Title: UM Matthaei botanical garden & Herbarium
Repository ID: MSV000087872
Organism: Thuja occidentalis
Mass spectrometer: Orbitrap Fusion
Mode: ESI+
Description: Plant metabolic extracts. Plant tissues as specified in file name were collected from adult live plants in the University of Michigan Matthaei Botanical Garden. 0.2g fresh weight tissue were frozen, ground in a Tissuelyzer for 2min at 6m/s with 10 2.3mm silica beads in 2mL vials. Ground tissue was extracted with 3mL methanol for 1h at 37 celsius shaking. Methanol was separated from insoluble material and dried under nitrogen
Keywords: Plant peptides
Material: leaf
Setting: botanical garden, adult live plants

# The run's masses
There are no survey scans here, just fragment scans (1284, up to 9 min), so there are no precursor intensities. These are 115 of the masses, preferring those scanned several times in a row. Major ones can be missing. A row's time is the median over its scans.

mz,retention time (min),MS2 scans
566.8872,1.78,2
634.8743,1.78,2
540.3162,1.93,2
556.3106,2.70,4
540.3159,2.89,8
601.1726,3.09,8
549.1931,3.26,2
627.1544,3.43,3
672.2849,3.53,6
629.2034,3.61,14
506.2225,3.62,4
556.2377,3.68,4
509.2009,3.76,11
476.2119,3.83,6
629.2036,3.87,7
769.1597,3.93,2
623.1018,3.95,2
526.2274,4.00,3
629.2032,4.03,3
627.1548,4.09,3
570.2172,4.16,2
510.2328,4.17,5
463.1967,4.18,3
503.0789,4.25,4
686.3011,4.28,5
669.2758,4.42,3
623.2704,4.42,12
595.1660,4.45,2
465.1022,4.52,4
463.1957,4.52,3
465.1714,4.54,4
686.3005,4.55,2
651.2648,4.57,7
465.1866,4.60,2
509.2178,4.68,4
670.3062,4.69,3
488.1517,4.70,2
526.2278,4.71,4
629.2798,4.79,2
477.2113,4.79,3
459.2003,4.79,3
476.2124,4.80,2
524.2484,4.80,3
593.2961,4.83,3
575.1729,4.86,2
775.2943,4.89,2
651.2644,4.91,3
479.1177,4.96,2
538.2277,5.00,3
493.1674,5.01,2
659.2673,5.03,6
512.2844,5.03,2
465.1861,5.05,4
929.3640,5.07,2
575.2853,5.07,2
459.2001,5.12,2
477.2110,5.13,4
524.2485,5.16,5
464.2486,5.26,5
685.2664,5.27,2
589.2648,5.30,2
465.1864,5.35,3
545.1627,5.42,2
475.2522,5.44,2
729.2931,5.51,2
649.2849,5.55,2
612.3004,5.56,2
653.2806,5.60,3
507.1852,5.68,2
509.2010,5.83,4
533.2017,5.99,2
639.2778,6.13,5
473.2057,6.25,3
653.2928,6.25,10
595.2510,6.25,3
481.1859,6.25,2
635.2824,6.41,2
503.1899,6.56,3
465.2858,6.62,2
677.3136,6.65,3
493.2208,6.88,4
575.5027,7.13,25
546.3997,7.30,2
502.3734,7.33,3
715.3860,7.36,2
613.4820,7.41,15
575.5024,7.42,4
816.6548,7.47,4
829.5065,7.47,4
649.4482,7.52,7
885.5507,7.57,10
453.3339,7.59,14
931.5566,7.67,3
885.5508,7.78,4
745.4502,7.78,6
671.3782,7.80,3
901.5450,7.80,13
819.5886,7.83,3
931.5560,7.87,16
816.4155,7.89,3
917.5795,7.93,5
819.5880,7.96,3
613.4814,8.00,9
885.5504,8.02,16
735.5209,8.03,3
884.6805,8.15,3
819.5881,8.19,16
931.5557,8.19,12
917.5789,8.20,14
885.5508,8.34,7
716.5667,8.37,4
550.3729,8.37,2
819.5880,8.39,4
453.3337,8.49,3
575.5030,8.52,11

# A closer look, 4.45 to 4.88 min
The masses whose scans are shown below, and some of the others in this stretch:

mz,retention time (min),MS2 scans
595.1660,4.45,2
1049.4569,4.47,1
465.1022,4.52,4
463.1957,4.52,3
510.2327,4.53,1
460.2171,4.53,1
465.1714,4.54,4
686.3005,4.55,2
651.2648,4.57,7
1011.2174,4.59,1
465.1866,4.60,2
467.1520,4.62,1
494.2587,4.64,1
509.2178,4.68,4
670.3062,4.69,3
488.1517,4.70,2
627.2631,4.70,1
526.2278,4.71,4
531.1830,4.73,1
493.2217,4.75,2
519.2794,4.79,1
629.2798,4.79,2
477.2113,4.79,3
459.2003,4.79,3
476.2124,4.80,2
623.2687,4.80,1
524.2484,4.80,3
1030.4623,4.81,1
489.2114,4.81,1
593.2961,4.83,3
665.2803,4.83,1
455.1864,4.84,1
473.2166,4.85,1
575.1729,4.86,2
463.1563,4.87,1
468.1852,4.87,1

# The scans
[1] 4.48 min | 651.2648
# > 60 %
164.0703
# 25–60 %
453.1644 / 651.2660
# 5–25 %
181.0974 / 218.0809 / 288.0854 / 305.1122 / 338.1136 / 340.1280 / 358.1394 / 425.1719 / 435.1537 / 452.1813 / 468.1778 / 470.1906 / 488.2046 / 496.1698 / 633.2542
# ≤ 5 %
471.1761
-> Likely formula C33H38N4O10 ([M+H]+, ion C33H39N4O10+). Estimated probability 0.73.
Assigned peaks: 164.0703 = C9H10NO2+; 181.0974 = C9H13N2O2+; 218.0809 = C12H12NO3+; 305.1122 = C15H17N2O5+; 338.1136 = C18H16N3O4+; 340.1280 = C18H18N3O4+; 358.1394 = C18H20N3O5+; 425.1719 = C23H25N2O6+; 452.1813 = C24H26N3O6+; 468.1778 = C24H26N3O7+; 471.1761 = C24H27N2O8+; 496.1698 = C25H26N3O8+; 633.2542 = C33H37N4O9+; 651.2660 = C33H39N4O10+ (precursor)

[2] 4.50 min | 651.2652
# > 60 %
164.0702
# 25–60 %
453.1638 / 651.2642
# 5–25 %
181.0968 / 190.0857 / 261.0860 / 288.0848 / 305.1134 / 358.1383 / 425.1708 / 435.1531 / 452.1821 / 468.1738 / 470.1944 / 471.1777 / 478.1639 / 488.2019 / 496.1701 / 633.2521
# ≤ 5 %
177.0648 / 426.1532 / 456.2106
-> Likely formula C33H38N4O10 ([M+H]+, ion C33H39N4O10+). Estimated probability 0.72.
Assigned peaks: 164.0702 = C9H10NO2+; 181.0968 = C9H13N2O2+; 190.0857 = C11H12NO2+; 261.0860 = C13H13N2O4+; 305.1134 = C15H17N2O5+; 358.1383 = C18H20N3O5+; 425.1708 = C23H25N2O6+; 452.1821 = C24H26N3O6+; 468.1738 = C21H28N2O10+•; 471.1777 = C24H27N2O8+; 488.2019 = C24H30N3O8+; 496.1701 = C25H26N3O8+; 651.2642 = C33H39N4O10+ (precursor)

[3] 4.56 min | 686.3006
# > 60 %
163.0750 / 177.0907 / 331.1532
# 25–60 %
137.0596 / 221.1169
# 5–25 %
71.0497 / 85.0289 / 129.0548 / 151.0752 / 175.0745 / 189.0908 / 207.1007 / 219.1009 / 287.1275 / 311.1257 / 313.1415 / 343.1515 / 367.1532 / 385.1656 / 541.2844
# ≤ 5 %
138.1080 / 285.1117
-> Likely formula C32H44O15 ([M+NH4]+, ion C32H48NO15+). Estimated probability 0.97. Likely class: 2-arylbenzofuran flavonoids.
Candidates for C32H44O15 [M+NH4]+, with the chance of each: COc1cc(C2Oc3c(OC)cc(CCCO)cc3C2COC2OC(COC3OC(C)C(O)C(O)C3O)C(O)C(O)C2O)ccc1O: 0.18; COc1cc(C2Oc3c(OC)cc(CCCOC4OC(CO)C(O)C(O)C4O)cc3C2COC2OC(C)C(O)C(O)C2O)ccc1O: 0.14; COc1cc(C2Oc3c(OC)cc(CCCO)cc3C2COC2OC(CO)C(O)C(O)C2O)ccc1OC1OC(C)C(O)C(O)C1O (in silico): 0.06; other: 0.62
Assigned peaks: 71.0497 = C4H7O+; 85.0289 = C4H5O2+; 129.0548 = C6H9O3+; 137.0596 = C8H9O2+; 151.0752 = C9H11O2+; 163.0750 = C10H11O2+; 177.0907 = C11H13O2+; 189.0908 = C12H13O2+; 207.1007 = C12H15O3+; 219.1009 = C13H15O3+; 221.1169 = C13H17O3+; 285.1117 = C17H17O4+; 287.1275 = C17H19O4+; 331.1532 = C19H23O5+; 367.1532 = C22H23O5+; 385.1656 = C22H25O6+

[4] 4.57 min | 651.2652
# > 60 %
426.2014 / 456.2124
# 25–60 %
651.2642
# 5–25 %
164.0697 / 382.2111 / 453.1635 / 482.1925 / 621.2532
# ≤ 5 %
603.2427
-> Ion formula probably C33H39N4O10+. This scan alone may not settle the call. Estimated probability 0.72.
Assigned peaks: 382.2111 = C22H28N3O3+; 426.2014 = C23H28N3O5+; 456.2124 = C24H30N3O6+; 482.1925 = C25H28N3O7+; 603.2427 = C32H35N4O8+; 621.2532 = C32H37N4O9+; 651.2642 = C33H39N4O10+ (precursor)

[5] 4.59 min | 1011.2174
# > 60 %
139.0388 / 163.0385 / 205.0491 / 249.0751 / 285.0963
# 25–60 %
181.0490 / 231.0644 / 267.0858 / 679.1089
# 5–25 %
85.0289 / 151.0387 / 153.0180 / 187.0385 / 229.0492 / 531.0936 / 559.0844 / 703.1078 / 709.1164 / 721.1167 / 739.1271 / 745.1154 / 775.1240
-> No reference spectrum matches. No confident formula. By mass alone: 85.0289 C4H5O2+.

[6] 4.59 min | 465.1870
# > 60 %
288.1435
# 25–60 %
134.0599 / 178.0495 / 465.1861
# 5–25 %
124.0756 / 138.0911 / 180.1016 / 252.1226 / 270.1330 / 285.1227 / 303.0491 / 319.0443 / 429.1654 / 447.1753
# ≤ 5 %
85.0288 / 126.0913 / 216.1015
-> Likely formula C22H28N2O9 ([M+H]+, ion C22H29N2O9+). This scan alone may not settle the call. Estimated probability 0.82.
Assigned peaks: 85.0288 = C4H5O2+; 124.0756 = C7H10NO+; 126.0913 = C7H12NO+; 134.0599 = C8H8NO+; 138.0911 = C8H12NO+; 178.0495 = C9H8NO3+; 180.1016 = C10H14NO2+; 216.1015 = C13H14NO2+; 252.1226 = C13H18NO4+; 270.1330 = C13H20NO5+; 285.1227 = C16H17N2O3+; 288.1435 = C13H22NO6+; 303.0491 = C15H11O7+; 319.0443 = C15H11O8+; 429.1654 = C22H25N2O7+; 447.1753 = C22H27N2O8+; 465.1861 = C22H29N2O9+ (precursor)

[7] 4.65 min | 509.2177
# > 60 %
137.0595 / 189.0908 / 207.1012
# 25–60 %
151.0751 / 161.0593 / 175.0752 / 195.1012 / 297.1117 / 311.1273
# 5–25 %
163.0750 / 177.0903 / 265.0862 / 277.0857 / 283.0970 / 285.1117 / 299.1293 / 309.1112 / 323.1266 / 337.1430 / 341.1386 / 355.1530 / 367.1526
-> Likely formula C29H32O8 ([M+H]+, ion C29H33O8+). Estimated probability 0.85.
Assigned peaks: 137.0595 = C8H9O2+; 151.0751 = C9H11O2+; 161.0593 = C10H9O2+; 163.0750 = C10H11O2+; 175.0752 = C11H11O2+; 177.0903 = C11H13O2+; 189.0908 = C12H13O2+; 195.1012 = C11H15O3+; 207.1012 = C12H15O3+; 265.0862 = C17H13O3+; 277.0857 = C18H13O3+; 283.0970 = C17H15O4+; 285.1117 = C17H17O4+; 297.1117 = C18H17O4+; 299.1293 = C18H19O4+; 309.1112 = C19H17O4+; 311.1273 = C19H19O4+; 323.1266 = C20H19O4+; 337.1430 = C21H21O4+; 341.1386 = C20H21O5+; 355.1530 = C21H23O5+; 367.1526 = C22H23O5+

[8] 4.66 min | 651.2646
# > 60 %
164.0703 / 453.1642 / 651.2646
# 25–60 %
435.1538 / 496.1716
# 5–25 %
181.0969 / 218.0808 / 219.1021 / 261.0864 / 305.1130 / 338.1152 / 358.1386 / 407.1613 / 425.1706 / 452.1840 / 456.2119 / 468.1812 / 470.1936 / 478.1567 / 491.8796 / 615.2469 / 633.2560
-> Ion formula probably C30H44NaO14+. Another ion of the same compound would help confirm this.

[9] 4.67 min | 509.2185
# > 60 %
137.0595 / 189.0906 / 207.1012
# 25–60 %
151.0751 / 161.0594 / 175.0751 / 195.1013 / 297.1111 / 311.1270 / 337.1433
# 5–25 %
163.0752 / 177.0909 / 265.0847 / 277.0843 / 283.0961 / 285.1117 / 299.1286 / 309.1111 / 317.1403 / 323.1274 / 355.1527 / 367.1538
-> Likely formula C29H32O8 ([M+H]+, ion C29H33O8+). Estimated probability 0.85.
Assigned peaks: 137.0595 = C8H9O2+; 151.0751 = C9H11O2+; 161.0594 = C10H9O2+; 163.0752 = C10H11O2+; 175.0751 = C11H11O2+; 177.0909 = C11H13O2+; 189.0906 = C12H13O2+; 195.1013 = C11H15O3+; 207.1012 = C12H15O3+; 283.0961 = C17H15O4+; 285.1117 = C17H17O4+; 297.1111 = C18H17O4+; 299.1286 = C18H19O4+; 309.1111 = C19H17O4+; 311.1270 = C19H19O4+; 317.1403 = C18H21O5+; 323.1274 = C20H19O4+; 337.1433 = C21H21O4+; 355.1527 = C21H23O5+; 367.1538 = C22H23O5+

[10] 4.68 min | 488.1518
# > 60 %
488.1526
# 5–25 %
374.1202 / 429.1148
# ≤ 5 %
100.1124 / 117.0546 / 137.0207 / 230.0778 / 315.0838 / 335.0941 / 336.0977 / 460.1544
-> Ion formula probably C22H27NNaO10+. Another ion of the same compound would help confirm this. Estimated probability 0.74.
Assigned peaks: 100.1124 = C6H14N+; 117.0546 = C5H9O3+; 137.0207 = C5H6NaO3+; 230.0778 = C11H13NNaO3+; 315.0838 = C15H16NaO6+; 335.0941 = C11H20NaO10+; 336.0977 = C18H17NaO5+•; 374.1202 = C17H21NNaO7+; 429.1148 = C20H22NaO9+; 488.1526 = C22H27NNaO10+ (precursor)

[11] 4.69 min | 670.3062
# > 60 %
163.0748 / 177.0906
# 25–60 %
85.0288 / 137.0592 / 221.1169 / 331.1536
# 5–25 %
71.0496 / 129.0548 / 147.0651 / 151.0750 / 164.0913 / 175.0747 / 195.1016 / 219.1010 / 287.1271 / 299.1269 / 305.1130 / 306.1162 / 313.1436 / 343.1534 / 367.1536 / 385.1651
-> Likely formula C32H44O14 ([M+NH4]+, ion C32H48NO14+). Estimated probability 0.99. Likely class: 2-arylbenzofuran flavonoids.
Assigned peaks: 71.0496 = C4H7O+; 85.0288 = C4H5O2+; 129.0548 = C6H9O3+; 137.0592 = C8H9O2+; 147.0651 = C6H11O4+; 151.0750 = C9H11O2+; 163.0748 = C10H11O2+; 164.0913 = C6H14NO4+; 175.0747 = C11H11O2+; 177.0906 = C11H13O2+; 195.1016 = C11H15O3+; 219.1010 = C13H15O3+; 221.1169 = C13H17O3+; 287.1271 = C17H19O4+; 299.1269 = C18H19O4+; 313.1436 = C19H21O4+; 331.1536 = C19H23O5+; 343.1534 = C20H23O5+; 367.1536 = C22H23O5+; 385.1651 = C22H25O6+

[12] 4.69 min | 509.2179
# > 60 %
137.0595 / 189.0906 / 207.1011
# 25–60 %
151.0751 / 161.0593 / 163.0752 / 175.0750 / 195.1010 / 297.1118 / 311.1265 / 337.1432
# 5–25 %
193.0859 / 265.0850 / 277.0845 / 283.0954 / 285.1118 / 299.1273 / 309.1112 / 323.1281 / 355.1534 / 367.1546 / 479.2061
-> Likely formula C29H32O8 ([M+H]+, ion C29H33O8+). Estimated probability 0.85.
Assigned peaks: 137.0595 = C8H9O2+; 151.0751 = C9H11O2+; 161.0593 = C10H9O2+; 163.0752 = C10H11O2+; 175.0750 = C11H11O2+; 189.0906 = C12H13O2+; 193.0859 = C11H13O3+; 195.1010 = C11H15O3+; 207.1011 = C12H15O3+; 265.0850 = C17H13O3+; 283.0954 = C17H15O4+; 285.1118 = C17H17O4+; 297.1118 = C18H17O4+; 299.1273 = C18H19O4+; 309.1112 = C19H17O4+; 311.1265 = C19H19O4+; 323.1281 = C20H19O4+; 337.1432 = C21H21O4+; 355.1534 = C21H23O5+; 367.1546 = C22H23O5+; 479.2061 = C28H31O7+

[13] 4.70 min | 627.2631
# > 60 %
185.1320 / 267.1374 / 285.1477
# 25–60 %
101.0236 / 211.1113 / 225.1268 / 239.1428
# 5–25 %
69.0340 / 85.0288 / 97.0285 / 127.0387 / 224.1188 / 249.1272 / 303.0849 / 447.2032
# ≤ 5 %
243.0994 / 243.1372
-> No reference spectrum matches. No confident formula. By mass alone: 101.0236 C4H5O3+, 97.0285 C5H5O2+, 85.0288 C4H5O2+, 69.0340 C4H5O+.

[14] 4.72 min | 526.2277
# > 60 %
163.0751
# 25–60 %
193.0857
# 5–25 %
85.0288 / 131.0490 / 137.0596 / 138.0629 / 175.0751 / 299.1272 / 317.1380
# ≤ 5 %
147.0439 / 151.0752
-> Likely formula C25H32O11 ([M+NH4]+, ion C25H36NO11+). Estimated probability 0.99.
Candidates for C25H32O11 [M+NH4]+, with the chance of each: 4,7'-Epoxy-3'-methoxy-4',5,9,9'-lignanetetrol 9'-glucoside, COc1cc(C2Oc3c(O)cc(CCCO)cc3C2COC2OC(CO)C(O)C(O)C2O)ccc1O: 0.06; COc1cc(C2Oc3cc(CCCO)ccc3OC2COC2OC(CO)C(O)C(O)C2O)ccc1O (in silico): 0.04; other: 0.90
Assigned peaks: 85.0288 = C4H5O2+; 131.0490 = C9H7O+; 137.0596 = C8H9O2+; 147.0439 = C9H7O2+; 151.0752 = C9H11O2+; 163.0751 = C10H11O2+; 175.0751 = C11H11O2+; 193.0857 = C11H13O3+; 299.1272 = C18H19O4+; 317.1380 = C18H21O5+

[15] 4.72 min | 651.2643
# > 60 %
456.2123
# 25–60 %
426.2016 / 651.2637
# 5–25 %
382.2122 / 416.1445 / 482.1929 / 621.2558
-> Ion formula probably C33H39N4O10+. This scan alone may not settle the call. Estimated probability 0.72.
Assigned peaks: 382.2122 = C22H28N3O3+; 416.1445 = C20H22N3O7+; 426.2016 = C23H28N3O5+; 456.2123 = C24H30N3O6+; 482.1929 = C25H28N3O7+; 621.2558 = C32H37N4O9+; 651.2637 = C33H39N4O10+ (precursor)

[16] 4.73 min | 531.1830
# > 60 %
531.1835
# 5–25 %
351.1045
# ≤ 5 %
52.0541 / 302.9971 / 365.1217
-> Elutes with scan 14, and together they fit one molecule, C25H32O11, as [M+NH4]+ there and [M+Na]+ here. That would make the ion C25H32NaO11+.
Assigned peaks: 351.1045 = C15H20NaO8+; 531.1835 = C25H32NaO11+ (precursor)

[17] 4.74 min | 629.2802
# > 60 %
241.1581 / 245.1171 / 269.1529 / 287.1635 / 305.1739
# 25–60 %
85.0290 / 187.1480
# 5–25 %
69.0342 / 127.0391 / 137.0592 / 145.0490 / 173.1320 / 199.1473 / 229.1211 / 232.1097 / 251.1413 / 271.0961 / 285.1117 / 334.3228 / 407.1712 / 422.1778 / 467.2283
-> Ion formula C30H45O14+; adduct and structure open. Estimated probability 1.00. Likely class: Organooxygen compounds.
Assigned peaks: 69.0342 = C4H5O+; 85.0290 = C4H5O2+; 127.0391 = C6H7O3+; 137.0592 = C8H9O2+; 145.0490 = C6H9O4+; 173.1320 = C13H17+; 187.1480 = C14H19+; 199.1473 = C15H19+; 241.1581 = C17H21O+; 245.1171 = C15H17O3+; 269.1529 = C18H21O2+; 271.0961 = C16H15O4+; 285.1117 = C17H17O4+; 287.1635 = C18H23O3+; 305.1739 = C18H25O4+; 407.1712 = C21H27O8+; 467.2283 = C24H35O9+

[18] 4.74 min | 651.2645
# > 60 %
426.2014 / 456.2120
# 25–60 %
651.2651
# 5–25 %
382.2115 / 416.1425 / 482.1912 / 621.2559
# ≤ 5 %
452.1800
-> Ion formula probably C33H39N4O10+. This scan alone may not settle the call. Estimated probability 0.72.
Assigned peaks: 382.2115 = C22H28N3O3+; 426.2014 = C23H28N3O5+; 456.2120 = C24H30N3O6+; 482.1912 = C25H28N3O7+; 621.2559 = C32H37N4O9+; 651.2651 = C33H39N4O10+ (precursor)

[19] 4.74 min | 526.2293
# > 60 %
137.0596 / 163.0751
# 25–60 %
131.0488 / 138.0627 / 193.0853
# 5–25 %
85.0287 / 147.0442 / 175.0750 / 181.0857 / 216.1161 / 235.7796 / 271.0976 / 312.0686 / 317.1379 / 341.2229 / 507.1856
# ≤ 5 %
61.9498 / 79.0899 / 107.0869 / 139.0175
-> Likely formula C25H32O11 ([M+NH4]+, ion C25H36NO11+). Estimated probability 0.95.
Candidates for C25H32O11 [M+NH4]+, with the chance of each: 4,7'-Epoxy-3'-methoxy-4',5,9,9'-lignanetetrol 9'-glucoside, COc1cc(C2Oc3c(O)cc(CCCO)cc3C2COC2OC(CO)C(O)C(O)C2O)ccc1O: 0.06; COc1cc(C2Oc3cc(CCCO)ccc3OC2COC2OC(CO)C(O)C(O)C2O)ccc1O (in silico): 0.04; other: 0.90
Assigned peaks: 85.0287 = C4H5O2+; 131.0488 = C9H7O+; 137.0596 = C8H9O2+; 147.0442 = C9H7O2+; 163.0751 = C10H11O2+; 175.0750 = C11H11O2+; 181.0857 = C10H13O3+; 193.0853 = C11H13O3+; 271.0976 = C16H15O4+; 317.1379 = C18H21O5+

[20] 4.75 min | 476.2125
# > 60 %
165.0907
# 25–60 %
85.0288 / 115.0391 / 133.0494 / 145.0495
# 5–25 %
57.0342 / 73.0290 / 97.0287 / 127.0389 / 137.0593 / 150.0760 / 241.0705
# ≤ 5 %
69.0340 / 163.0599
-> Likely formula C21H30O11 ([M+NH4]+, ion C21H34NO11+). Estimated probability 0.99. Likely class: Organooxygen compounds.
Candidates for C21H30O11 [M+NH4]+, with the chance of each: Gein, C=CCc1ccc(OC2OC(COC3OCC(O)C(O)C3O)C(O)C(O)C2O)c(OC)c1: 0.44; other: 0.56
Assigned peaks: 57.0342 = C3H5O+; 69.0340 = C4H5O+; 73.0290 = C3H5O2+; 85.0288 = C4H5O2+; 97.0287 = C5H5O2+; 115.0391 = C5H7O3+; 127.0389 = C6H7O3+; 133.0494 = C5H9O4+; 137.0593 = C8H9O2+; 145.0495 = C6H9O4+; 150.0760 = C5H12NO4+; 163.0599 = C6H11O5+; 165.0907 = C10H13O2+; 241.0705 = C11H13O6+

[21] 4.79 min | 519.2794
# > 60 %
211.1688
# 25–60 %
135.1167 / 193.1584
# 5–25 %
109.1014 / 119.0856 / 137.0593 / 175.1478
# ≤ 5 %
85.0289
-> Likely formula C25H42O11 ([M+H]+, ion C25H43O11+). Estimated probability 0.93. Likely class: Fatty Acyls.
Assigned peaks: 85.0289 = C4H5O2+; 109.1014 = C8H13+; 119.0856 = C9H11+; 135.1167 = C10H15+; 137.0593 = C8H9O2+; 175.1478 = C13H19+; 193.1584 = C13H21O+; 211.1688 = C13H23O2+

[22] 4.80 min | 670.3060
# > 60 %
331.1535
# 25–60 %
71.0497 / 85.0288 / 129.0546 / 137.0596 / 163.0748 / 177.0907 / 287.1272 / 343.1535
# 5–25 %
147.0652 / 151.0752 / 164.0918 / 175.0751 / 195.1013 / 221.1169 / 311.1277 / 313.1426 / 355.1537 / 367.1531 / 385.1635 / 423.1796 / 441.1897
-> Likely formula C32H44O14 ([M+NH4]+, ion C32H48NO14+). Estimated probability 0.99. Likely class: 2-arylbenzofuran flavonoids.
Assigned peaks: 71.0497 = C4H7O+; 85.0288 = C4H5O2+; 129.0546 = C6H9O3+; 137.0596 = C8H9O2+; 147.0652 = C6H11O4+; 151.0752 = C9H11O2+; 163.0748 = C10H11O2+; 164.0918 = C6H14NO4+; 175.0751 = C11H11O2+; 177.0907 = C11H13O2+; 195.1013 = C11H15O3+; 221.1169 = C13H17O3+; 287.1272 = C17H19O4+; 311.1277 = C19H19O4+; 313.1426 = C19H21O4+; 331.1535 = C19H23O5+; 343.1535 = C20H23O5+; 355.1537 = C21H23O5+; 367.1531 = C22H23O5+; 385.1635 = C22H25O6+

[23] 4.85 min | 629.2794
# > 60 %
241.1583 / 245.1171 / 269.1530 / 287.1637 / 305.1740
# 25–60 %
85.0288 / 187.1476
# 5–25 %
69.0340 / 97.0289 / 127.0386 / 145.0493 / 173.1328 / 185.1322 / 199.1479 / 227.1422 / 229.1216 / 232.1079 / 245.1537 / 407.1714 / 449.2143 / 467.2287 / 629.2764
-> Ion formula C30H45O14+; adduct and structure open. Estimated probability 1.00. Likely class: Organooxygen compounds.
Assigned peaks: 69.0340 = C4H5O+; 85.0288 = C4H5O2+; 97.0289 = C5H5O2+; 127.0386 = C6H7O3+; 145.0493 = C6H9O4+; 173.1328 = C13H17+; 185.1322 = C14H17+; 187.1476 = C14H19+; 199.1479 = C15H19+; 227.1422 = C16H19O+; 229.1216 = C15H17O2+; 241.1583 = C17H21O+; 245.1171 = C15H17O3+; 245.1537 = C16H21O2+; 269.1530 = C18H21O2+; 287.1637 = C18H23O3+; 305.1740 = C18H25O4+; 407.1714 = C21H27O8+; 467.2287 = C24H35O9+; 629.2764 = C30H45O14+ (precursor)

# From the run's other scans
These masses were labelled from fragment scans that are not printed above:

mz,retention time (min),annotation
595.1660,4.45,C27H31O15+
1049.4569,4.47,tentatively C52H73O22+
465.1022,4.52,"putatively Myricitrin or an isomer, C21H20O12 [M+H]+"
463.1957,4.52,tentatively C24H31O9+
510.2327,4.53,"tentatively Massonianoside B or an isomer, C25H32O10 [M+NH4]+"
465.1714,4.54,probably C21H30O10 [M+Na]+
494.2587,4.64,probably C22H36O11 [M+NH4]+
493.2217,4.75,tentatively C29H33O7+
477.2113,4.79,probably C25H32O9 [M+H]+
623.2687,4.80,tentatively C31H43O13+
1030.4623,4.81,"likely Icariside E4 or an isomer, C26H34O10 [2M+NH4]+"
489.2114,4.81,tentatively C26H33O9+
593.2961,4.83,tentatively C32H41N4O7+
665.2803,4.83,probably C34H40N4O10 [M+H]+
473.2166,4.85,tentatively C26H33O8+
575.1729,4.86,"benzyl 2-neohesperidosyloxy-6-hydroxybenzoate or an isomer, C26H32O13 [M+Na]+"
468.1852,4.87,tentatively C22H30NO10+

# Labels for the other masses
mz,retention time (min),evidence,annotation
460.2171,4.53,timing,probably [M+NH4]+ of the molecule that gives 465.1714 (C21H30O10)
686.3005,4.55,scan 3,probably C32H44O15 [M+NH4]+
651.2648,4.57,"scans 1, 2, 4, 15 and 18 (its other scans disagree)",probably C33H38N4O10 [M+H]+
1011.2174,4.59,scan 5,unassigned
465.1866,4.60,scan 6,probably C22H28N2O9 [M+H]+
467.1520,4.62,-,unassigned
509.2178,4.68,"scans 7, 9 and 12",probably C29H32O8 [M+H]+
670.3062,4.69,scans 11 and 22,probably C32H44O14 [M+NH4]+
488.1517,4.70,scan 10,tentatively C22H27NNaO10+
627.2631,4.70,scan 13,unassigned
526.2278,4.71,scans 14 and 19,probably C25H32O11 [M+NH4]+
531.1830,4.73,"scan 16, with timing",probably [M+Na]+ of the molecule that gives 526.2278 (C25H32O11)
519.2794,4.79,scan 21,probably C25H42O11 [M+H]+
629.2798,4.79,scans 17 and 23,C30H45O14+
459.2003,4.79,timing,probably [M+H-H2O]+ of the molecule that gives 477.2113 (C25H32O9)
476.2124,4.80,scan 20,probably C21H30O11 [M+NH4]+
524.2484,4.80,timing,probably [M+NH4]+ of the molecule that gives 1030.4623 (likely Icariside E4 or an isomer)
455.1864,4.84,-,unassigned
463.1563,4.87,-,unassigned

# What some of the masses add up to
- At 4.54 min, 2 masses probably come from one molecule, C21H30O10: 465.1714 [M+Na]+ and 460.2171 [M+NH4]+.
- At 4.71 min, 2 masses probably come from one molecule, C25H32O11: 526.2278 [M+NH4]+ and 531.1830 [M+Na]+.
- At 4.79 min, 2 masses probably come from one molecule, C25H32O9: 477.2113 [M+H]+ and 459.2003 [M+H-H2O]+.
- At 4.81 min, 2 masses probably come from one molecule, likely Icariside E4 or an isomer (C26H34O10): 1030.4623 [2M+NH4]+ and 524.2484 [M+NH4]+.